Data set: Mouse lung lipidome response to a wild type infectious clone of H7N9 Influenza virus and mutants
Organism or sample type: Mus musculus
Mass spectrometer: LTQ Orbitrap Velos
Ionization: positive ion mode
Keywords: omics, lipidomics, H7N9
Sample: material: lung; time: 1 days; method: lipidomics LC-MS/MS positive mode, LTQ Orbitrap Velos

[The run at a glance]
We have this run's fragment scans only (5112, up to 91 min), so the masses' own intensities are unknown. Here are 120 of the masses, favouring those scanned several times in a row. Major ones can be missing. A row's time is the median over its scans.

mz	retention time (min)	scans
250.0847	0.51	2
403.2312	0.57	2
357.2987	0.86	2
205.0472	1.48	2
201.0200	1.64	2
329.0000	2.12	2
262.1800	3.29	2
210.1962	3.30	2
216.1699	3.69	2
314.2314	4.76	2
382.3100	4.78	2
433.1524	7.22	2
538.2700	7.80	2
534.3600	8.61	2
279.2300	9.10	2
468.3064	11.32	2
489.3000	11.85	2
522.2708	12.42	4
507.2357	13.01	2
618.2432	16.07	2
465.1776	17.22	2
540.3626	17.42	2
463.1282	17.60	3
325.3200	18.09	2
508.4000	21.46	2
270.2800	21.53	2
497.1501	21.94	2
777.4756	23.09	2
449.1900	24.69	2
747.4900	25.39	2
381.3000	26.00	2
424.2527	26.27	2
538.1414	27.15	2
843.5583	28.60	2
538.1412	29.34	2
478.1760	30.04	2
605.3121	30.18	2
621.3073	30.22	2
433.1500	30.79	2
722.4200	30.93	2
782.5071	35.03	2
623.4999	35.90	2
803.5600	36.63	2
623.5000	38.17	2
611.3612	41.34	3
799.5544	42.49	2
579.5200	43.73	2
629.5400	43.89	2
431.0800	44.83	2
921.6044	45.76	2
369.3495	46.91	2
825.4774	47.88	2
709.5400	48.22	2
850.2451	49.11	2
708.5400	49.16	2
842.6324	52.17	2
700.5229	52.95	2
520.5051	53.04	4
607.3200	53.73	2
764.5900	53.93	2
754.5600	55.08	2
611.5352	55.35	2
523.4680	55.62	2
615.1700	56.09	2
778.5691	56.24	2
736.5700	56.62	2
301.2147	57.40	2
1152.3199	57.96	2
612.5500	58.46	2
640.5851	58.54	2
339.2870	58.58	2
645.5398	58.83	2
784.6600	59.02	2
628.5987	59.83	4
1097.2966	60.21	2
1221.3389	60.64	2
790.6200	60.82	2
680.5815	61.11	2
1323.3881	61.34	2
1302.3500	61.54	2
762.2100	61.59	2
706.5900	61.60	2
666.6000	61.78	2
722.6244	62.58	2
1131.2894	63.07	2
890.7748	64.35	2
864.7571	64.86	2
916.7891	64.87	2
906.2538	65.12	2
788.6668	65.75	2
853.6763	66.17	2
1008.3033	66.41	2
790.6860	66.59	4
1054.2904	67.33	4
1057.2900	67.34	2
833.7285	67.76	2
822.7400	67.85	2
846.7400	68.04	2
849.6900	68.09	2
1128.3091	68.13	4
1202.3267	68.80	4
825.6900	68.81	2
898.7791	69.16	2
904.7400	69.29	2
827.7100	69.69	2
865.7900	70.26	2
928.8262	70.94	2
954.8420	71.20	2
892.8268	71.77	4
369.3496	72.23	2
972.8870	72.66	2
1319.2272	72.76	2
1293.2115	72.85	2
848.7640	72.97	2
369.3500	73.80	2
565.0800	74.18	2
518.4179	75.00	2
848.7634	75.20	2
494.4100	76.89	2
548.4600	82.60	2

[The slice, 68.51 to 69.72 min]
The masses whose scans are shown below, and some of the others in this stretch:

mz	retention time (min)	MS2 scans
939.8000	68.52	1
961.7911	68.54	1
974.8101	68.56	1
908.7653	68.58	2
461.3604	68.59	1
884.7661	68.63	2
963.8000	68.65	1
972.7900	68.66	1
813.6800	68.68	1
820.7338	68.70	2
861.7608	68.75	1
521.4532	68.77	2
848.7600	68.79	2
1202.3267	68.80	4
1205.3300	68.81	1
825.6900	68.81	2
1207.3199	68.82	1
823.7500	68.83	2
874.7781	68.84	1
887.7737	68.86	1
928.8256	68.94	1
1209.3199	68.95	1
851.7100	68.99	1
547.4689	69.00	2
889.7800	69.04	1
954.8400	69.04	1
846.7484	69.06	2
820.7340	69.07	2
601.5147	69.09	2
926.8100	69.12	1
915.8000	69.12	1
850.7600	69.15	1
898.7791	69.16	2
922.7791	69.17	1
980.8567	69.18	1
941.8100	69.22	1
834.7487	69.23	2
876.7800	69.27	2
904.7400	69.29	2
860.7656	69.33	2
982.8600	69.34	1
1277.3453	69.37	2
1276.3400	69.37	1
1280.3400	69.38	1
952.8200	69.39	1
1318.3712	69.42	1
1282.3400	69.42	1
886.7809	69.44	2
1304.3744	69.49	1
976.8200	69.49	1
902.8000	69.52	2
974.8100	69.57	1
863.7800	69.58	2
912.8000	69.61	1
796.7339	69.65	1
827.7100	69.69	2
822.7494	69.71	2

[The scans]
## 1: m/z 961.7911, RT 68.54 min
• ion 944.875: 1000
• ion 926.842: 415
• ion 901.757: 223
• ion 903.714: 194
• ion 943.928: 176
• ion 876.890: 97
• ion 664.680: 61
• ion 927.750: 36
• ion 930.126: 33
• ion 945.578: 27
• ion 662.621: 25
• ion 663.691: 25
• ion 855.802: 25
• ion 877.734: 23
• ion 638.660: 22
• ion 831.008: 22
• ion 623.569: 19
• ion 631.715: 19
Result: Tentative composition C61H105N2O6+. This ion alone may not settle the call. Some main peaks are unassigned, so the spectrum may be mixed.

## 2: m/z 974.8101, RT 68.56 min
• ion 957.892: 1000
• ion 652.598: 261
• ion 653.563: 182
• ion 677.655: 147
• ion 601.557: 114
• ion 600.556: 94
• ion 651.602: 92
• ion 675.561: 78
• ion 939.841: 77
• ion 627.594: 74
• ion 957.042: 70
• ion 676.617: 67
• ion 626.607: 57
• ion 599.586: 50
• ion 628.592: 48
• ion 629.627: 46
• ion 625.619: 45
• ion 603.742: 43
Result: Tentative composition C63H108NO6+. Some main peaks are unassigned, so the spectrum may be mixed.

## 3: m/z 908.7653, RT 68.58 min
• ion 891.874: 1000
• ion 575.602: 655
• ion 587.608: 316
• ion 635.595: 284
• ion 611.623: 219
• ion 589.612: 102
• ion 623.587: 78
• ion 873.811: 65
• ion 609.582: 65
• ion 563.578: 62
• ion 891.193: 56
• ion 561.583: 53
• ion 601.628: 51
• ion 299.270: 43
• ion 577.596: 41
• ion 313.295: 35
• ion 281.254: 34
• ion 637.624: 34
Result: Tentative composition C58H102NO6+.

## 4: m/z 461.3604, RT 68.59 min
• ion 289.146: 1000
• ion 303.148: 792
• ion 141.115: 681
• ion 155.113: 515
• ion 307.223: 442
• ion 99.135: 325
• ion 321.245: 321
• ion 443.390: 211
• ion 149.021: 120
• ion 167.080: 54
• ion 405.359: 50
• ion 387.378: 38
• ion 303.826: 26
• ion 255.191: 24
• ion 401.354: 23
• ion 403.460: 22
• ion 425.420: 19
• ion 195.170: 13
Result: The ion is C29H49O4+. A better scan would help confirm this. Some main peaks are unassigned, so the spectrum may be mixed.

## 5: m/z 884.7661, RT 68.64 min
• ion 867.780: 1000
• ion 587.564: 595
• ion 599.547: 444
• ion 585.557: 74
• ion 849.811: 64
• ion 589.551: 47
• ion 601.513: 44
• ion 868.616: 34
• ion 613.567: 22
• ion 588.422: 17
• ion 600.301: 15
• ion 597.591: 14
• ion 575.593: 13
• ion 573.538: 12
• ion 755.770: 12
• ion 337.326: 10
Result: Tentative composition C56H102NO6+. A better scan would help confirm this.

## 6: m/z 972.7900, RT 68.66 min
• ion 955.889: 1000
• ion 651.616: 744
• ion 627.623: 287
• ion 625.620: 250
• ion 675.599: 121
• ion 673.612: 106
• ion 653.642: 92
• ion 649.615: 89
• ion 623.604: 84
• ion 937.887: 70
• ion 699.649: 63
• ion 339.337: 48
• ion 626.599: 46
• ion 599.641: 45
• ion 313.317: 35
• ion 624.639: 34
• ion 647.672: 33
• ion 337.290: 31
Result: Tentative composition C63H106NO6+. A better scan would help confirm this.

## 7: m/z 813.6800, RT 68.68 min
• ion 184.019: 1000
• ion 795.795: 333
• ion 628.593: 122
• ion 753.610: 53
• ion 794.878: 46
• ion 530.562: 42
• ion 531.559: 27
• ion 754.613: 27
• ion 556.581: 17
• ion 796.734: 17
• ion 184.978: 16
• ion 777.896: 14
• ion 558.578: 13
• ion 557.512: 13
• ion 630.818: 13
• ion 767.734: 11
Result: The ion is C47H94N2O6P+. A better scan would help confirm this.

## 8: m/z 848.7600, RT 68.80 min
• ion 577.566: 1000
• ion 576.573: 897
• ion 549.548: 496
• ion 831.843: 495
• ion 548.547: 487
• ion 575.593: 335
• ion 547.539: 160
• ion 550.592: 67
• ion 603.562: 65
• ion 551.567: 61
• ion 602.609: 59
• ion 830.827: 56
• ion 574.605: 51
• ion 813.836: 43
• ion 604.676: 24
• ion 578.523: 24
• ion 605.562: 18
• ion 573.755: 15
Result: Tentative composition C53H100NO6+. What was isolated is the M+2 isotope of that ion.

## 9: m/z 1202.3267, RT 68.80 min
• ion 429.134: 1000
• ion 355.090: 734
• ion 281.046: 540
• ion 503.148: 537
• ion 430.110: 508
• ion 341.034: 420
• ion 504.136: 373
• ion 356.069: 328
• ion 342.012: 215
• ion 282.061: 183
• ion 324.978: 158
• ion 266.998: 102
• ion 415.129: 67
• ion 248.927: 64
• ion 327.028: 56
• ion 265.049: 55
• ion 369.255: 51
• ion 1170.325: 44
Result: Likely siloxane background ion. A better scan would help confirm this. Confidence 0.93.

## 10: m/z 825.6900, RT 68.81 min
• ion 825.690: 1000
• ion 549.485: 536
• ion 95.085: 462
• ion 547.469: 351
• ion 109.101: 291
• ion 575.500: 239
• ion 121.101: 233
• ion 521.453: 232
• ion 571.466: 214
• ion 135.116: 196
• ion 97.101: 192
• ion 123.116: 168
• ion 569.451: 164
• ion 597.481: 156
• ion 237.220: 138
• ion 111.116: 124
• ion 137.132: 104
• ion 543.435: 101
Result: C51H94NaO6+; most likely C51H94O6 as [M+Na]+. No structure assigned. Confidence 0.89. Likely class: Glycerolipids.
Annotated peaks:
95.085 C7H11+
97.101 C7H13+
109.101 C8H13+
111.116 C8H15+
121.101 C9H13+
123.116 C9H15+
135.116 C10H15+
137.132 C10H17+
237.220 C16H29O+
543.435 C33H60NaO4+
569.451 C35H62NaO4+
571.466 C35H64NaO4+
597.481 C37H66NaO4+
825.690 C51H94NaO6+ precursor

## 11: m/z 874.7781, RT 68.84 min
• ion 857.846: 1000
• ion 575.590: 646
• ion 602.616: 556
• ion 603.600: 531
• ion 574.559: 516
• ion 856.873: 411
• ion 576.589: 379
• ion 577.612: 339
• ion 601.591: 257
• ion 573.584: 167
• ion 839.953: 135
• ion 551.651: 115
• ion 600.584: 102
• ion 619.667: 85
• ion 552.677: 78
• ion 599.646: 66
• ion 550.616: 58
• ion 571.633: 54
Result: The ion is C55H104NO6+. A better scan would help confirm this.

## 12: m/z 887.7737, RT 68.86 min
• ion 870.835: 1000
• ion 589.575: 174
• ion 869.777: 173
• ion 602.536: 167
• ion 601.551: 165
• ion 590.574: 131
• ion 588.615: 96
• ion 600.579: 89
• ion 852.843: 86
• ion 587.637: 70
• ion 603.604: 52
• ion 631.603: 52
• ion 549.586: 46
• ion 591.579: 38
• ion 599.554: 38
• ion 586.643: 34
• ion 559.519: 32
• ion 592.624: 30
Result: Tentative composition C55H103N2O6+. This ion alone may not settle the call.

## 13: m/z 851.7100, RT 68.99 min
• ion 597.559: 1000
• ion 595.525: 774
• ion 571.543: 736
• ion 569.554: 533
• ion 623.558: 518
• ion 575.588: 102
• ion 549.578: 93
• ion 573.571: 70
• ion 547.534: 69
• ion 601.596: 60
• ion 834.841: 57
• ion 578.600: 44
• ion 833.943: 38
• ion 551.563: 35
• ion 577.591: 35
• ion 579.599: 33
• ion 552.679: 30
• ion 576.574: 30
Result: C53H96NaO6+; most likely C53H96O6 as [M+Na]+. No structure assigned. Confidence 0.74. Likely class: Glycerolipids. A better scan would help confirm this.
Annotated peaks:
597.559 C41H73O2+

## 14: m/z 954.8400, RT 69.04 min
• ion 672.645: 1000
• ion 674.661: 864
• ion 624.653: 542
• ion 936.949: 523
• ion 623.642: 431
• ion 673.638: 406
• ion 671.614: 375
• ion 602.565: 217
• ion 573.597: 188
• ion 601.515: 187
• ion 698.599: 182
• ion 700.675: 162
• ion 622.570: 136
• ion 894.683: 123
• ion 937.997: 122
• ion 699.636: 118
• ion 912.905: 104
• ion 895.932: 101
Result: Tentative composition C61H112NO6+. A better scan would help confirm this.

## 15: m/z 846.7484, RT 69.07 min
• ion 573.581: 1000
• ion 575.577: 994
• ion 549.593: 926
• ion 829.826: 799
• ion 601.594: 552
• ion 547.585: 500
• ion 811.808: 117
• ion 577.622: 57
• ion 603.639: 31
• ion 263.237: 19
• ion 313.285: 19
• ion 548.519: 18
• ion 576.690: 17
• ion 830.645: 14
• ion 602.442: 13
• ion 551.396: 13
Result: The ion is C53H100NO6+. A better scan would help confirm this.

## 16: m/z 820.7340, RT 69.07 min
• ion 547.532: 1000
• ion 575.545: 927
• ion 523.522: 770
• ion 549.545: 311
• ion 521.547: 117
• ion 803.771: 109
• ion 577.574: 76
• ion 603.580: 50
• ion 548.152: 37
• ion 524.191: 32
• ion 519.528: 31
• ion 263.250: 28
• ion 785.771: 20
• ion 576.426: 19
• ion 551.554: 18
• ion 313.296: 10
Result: Tentative composition C51H98NO6+. A better scan would help confirm this.

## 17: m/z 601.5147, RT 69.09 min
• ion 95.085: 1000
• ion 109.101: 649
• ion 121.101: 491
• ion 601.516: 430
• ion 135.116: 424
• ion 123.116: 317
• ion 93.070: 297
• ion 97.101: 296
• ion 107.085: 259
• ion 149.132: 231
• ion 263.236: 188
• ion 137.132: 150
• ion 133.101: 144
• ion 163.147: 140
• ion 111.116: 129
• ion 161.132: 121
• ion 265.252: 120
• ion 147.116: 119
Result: C39H69O4+; most likely C39H70O5 as [M+H-H2O]+. No structure assigned. Confidence 0.84.
Annotated peaks:
93.070 C7H9+
95.085 C7H11+
97.101 C7H13+
107.085 C8H11+
109.101 C8H13+
111.116 C8H15+
121.101 C9H13+
123.116 C9H15+
133.101 C10H13+
135.116 C10H15+
137.132 C10H17+
147.116 C11H15+
149.132 C11H17+
161.132 C12H17+
163.147 C12H19+
263.236 C18H31O+
265.252 C18H33O+
601.516 C39H69O4+ precursor

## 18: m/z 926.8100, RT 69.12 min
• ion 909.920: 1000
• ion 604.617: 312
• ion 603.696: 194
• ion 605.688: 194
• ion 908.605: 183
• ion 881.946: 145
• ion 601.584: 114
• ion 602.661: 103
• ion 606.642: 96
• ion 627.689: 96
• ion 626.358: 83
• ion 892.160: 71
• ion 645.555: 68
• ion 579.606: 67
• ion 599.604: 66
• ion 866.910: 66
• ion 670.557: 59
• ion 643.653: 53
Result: Tentative composition C59H108NO6+.

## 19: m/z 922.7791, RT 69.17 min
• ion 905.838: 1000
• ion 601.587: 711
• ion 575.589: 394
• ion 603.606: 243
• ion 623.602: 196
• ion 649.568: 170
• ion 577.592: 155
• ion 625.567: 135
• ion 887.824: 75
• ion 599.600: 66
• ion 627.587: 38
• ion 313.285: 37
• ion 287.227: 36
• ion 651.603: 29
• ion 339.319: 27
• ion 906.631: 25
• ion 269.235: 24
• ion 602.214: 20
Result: Tentative composition C59H104NO6+.

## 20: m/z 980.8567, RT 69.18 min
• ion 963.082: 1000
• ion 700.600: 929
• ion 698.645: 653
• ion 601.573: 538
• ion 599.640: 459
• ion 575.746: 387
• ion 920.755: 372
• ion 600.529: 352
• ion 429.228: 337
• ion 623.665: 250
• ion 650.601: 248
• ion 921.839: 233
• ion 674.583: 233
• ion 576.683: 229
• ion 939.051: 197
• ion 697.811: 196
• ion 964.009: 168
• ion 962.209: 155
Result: Tentative composition C63H114NO6+.

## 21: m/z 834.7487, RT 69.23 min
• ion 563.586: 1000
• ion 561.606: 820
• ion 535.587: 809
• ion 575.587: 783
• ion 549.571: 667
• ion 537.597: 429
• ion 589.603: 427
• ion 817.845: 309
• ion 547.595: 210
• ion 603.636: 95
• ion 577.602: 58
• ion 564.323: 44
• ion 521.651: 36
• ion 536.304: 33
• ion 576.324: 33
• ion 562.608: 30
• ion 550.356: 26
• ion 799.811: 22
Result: The ion is C52H100NO6+. A better scan would help confirm this.

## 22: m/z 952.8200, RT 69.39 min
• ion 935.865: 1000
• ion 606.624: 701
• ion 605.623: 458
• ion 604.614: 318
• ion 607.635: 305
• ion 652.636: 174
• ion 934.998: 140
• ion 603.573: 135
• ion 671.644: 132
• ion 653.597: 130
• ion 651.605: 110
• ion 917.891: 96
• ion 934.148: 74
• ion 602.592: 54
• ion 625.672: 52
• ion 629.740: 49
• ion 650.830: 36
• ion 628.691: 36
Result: Tentative composition C61H108NO6+. What was isolated is the M+2 isotope of that ion.

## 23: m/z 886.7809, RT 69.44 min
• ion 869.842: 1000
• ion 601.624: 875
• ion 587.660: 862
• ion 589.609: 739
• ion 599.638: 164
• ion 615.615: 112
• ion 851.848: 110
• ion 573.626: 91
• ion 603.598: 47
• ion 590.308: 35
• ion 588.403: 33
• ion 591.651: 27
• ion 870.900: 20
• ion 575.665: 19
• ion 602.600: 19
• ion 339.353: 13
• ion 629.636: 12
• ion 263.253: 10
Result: Tentative composition C56H104NO6+.

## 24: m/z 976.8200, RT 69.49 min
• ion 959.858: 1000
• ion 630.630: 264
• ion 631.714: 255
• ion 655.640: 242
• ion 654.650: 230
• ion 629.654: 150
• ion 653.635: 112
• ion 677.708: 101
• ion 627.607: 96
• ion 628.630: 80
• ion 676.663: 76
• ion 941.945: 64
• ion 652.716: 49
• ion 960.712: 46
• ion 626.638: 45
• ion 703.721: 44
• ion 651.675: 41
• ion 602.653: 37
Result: Tentative composition C61H111NNaO6+. This ion alone may not settle the call.

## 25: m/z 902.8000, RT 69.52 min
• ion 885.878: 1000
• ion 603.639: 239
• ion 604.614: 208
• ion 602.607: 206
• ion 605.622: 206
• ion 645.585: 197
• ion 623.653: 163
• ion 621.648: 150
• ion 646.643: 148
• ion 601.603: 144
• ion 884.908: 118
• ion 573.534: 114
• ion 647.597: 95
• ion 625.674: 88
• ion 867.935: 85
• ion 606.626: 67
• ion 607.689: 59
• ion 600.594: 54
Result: Tentative composition C57H106NO6+. What was isolated is the M+2 isotope of that ion.

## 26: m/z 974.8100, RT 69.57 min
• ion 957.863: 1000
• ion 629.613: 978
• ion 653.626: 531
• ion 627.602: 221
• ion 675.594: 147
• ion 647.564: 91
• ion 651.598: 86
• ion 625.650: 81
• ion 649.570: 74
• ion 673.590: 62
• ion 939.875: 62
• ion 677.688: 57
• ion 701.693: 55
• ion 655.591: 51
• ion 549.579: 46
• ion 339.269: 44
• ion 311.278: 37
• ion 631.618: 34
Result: Tentative composition C63H108NO6+.

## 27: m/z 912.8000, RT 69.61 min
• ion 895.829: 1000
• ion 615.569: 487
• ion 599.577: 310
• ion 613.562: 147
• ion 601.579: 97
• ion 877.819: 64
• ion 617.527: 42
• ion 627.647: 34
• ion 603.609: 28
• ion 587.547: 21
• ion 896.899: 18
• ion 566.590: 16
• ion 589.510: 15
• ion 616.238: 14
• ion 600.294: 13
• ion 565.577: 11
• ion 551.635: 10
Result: Tentative composition C58H106NO6+. A better scan would help confirm this. Some main peaks are unassigned, so the spectrum may be mixed.

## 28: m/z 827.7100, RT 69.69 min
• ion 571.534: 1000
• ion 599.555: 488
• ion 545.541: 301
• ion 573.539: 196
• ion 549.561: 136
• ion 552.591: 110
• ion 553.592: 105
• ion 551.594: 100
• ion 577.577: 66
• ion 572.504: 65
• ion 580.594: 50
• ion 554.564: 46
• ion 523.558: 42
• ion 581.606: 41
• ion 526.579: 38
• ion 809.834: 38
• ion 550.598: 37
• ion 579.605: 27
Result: The ion is C51H96NaO6+. A better scan would help confirm this.

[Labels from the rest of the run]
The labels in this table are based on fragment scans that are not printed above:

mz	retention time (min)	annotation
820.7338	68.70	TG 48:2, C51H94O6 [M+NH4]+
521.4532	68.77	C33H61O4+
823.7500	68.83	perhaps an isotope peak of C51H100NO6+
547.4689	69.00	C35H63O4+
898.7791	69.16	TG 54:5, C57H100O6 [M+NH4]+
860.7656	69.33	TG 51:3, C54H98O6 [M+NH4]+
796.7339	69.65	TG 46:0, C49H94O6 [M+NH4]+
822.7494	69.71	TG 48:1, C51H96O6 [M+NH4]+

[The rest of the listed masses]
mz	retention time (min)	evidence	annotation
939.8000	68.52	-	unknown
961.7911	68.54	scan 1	tentatively C61H105N2O6+ (the spectrum may be mixed)
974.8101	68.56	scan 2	tentatively C63H108NO6+ (the spectrum may be mixed)
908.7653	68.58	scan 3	tentatively C58H102NO6+
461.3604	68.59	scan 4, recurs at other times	probably C29H49O4+ (the spectrum may be mixed) (perhaps background, or a peak's tail)
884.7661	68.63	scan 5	tentatively C56H102NO6+
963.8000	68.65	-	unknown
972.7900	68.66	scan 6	tentatively C63H106NO6+
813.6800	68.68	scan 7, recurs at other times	probably C47H94N2O6P+ (perhaps background, or a peak's tail)
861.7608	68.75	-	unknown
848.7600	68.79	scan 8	perhaps an isotope peak of C53H100NO6+
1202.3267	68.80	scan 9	probably a siloxane background ion
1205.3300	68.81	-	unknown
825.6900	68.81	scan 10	probably C51H94O6 [M+Na]+
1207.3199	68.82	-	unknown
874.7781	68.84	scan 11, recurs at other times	probably C55H104NO6+ (perhaps background, or a peak's tail)
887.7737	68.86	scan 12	tentatively C55H103N2O6+
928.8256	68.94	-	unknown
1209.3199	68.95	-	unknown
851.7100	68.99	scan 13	probably C53H96O6 [M+Na]+
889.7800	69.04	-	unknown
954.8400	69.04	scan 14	tentatively C61H112NO6+
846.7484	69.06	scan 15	probably C53H100NO6+
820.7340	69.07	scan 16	tentatively C51H98NO6+
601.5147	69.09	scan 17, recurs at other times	probably C39H70O5 [M+H-H2O]+ (perhaps background, or a peak's tail)
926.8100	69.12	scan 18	tentatively C59H108NO6+
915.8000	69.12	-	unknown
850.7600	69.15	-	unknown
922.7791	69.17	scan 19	tentatively C59H104NO6+
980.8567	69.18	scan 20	tentatively C63H114NO6+
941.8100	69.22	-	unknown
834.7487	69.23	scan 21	probably C52H100NO6+
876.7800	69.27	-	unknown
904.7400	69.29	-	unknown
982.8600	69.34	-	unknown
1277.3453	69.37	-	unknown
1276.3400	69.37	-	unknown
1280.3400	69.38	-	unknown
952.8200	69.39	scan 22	perhaps an isotope peak of C61H108NO6+
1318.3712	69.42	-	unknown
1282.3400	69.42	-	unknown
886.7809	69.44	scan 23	tentatively C56H104NO6+
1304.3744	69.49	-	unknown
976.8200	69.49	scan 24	tentatively C61H111NNaO6+
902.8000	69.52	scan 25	perhaps an isotope peak of C57H106NO6+
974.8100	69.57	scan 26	tentatively C63H108NO6+
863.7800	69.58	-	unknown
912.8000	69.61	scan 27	tentatively C58H106NO6+ (the spectrum may be mixed)
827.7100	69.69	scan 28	probably C51H96NaO6+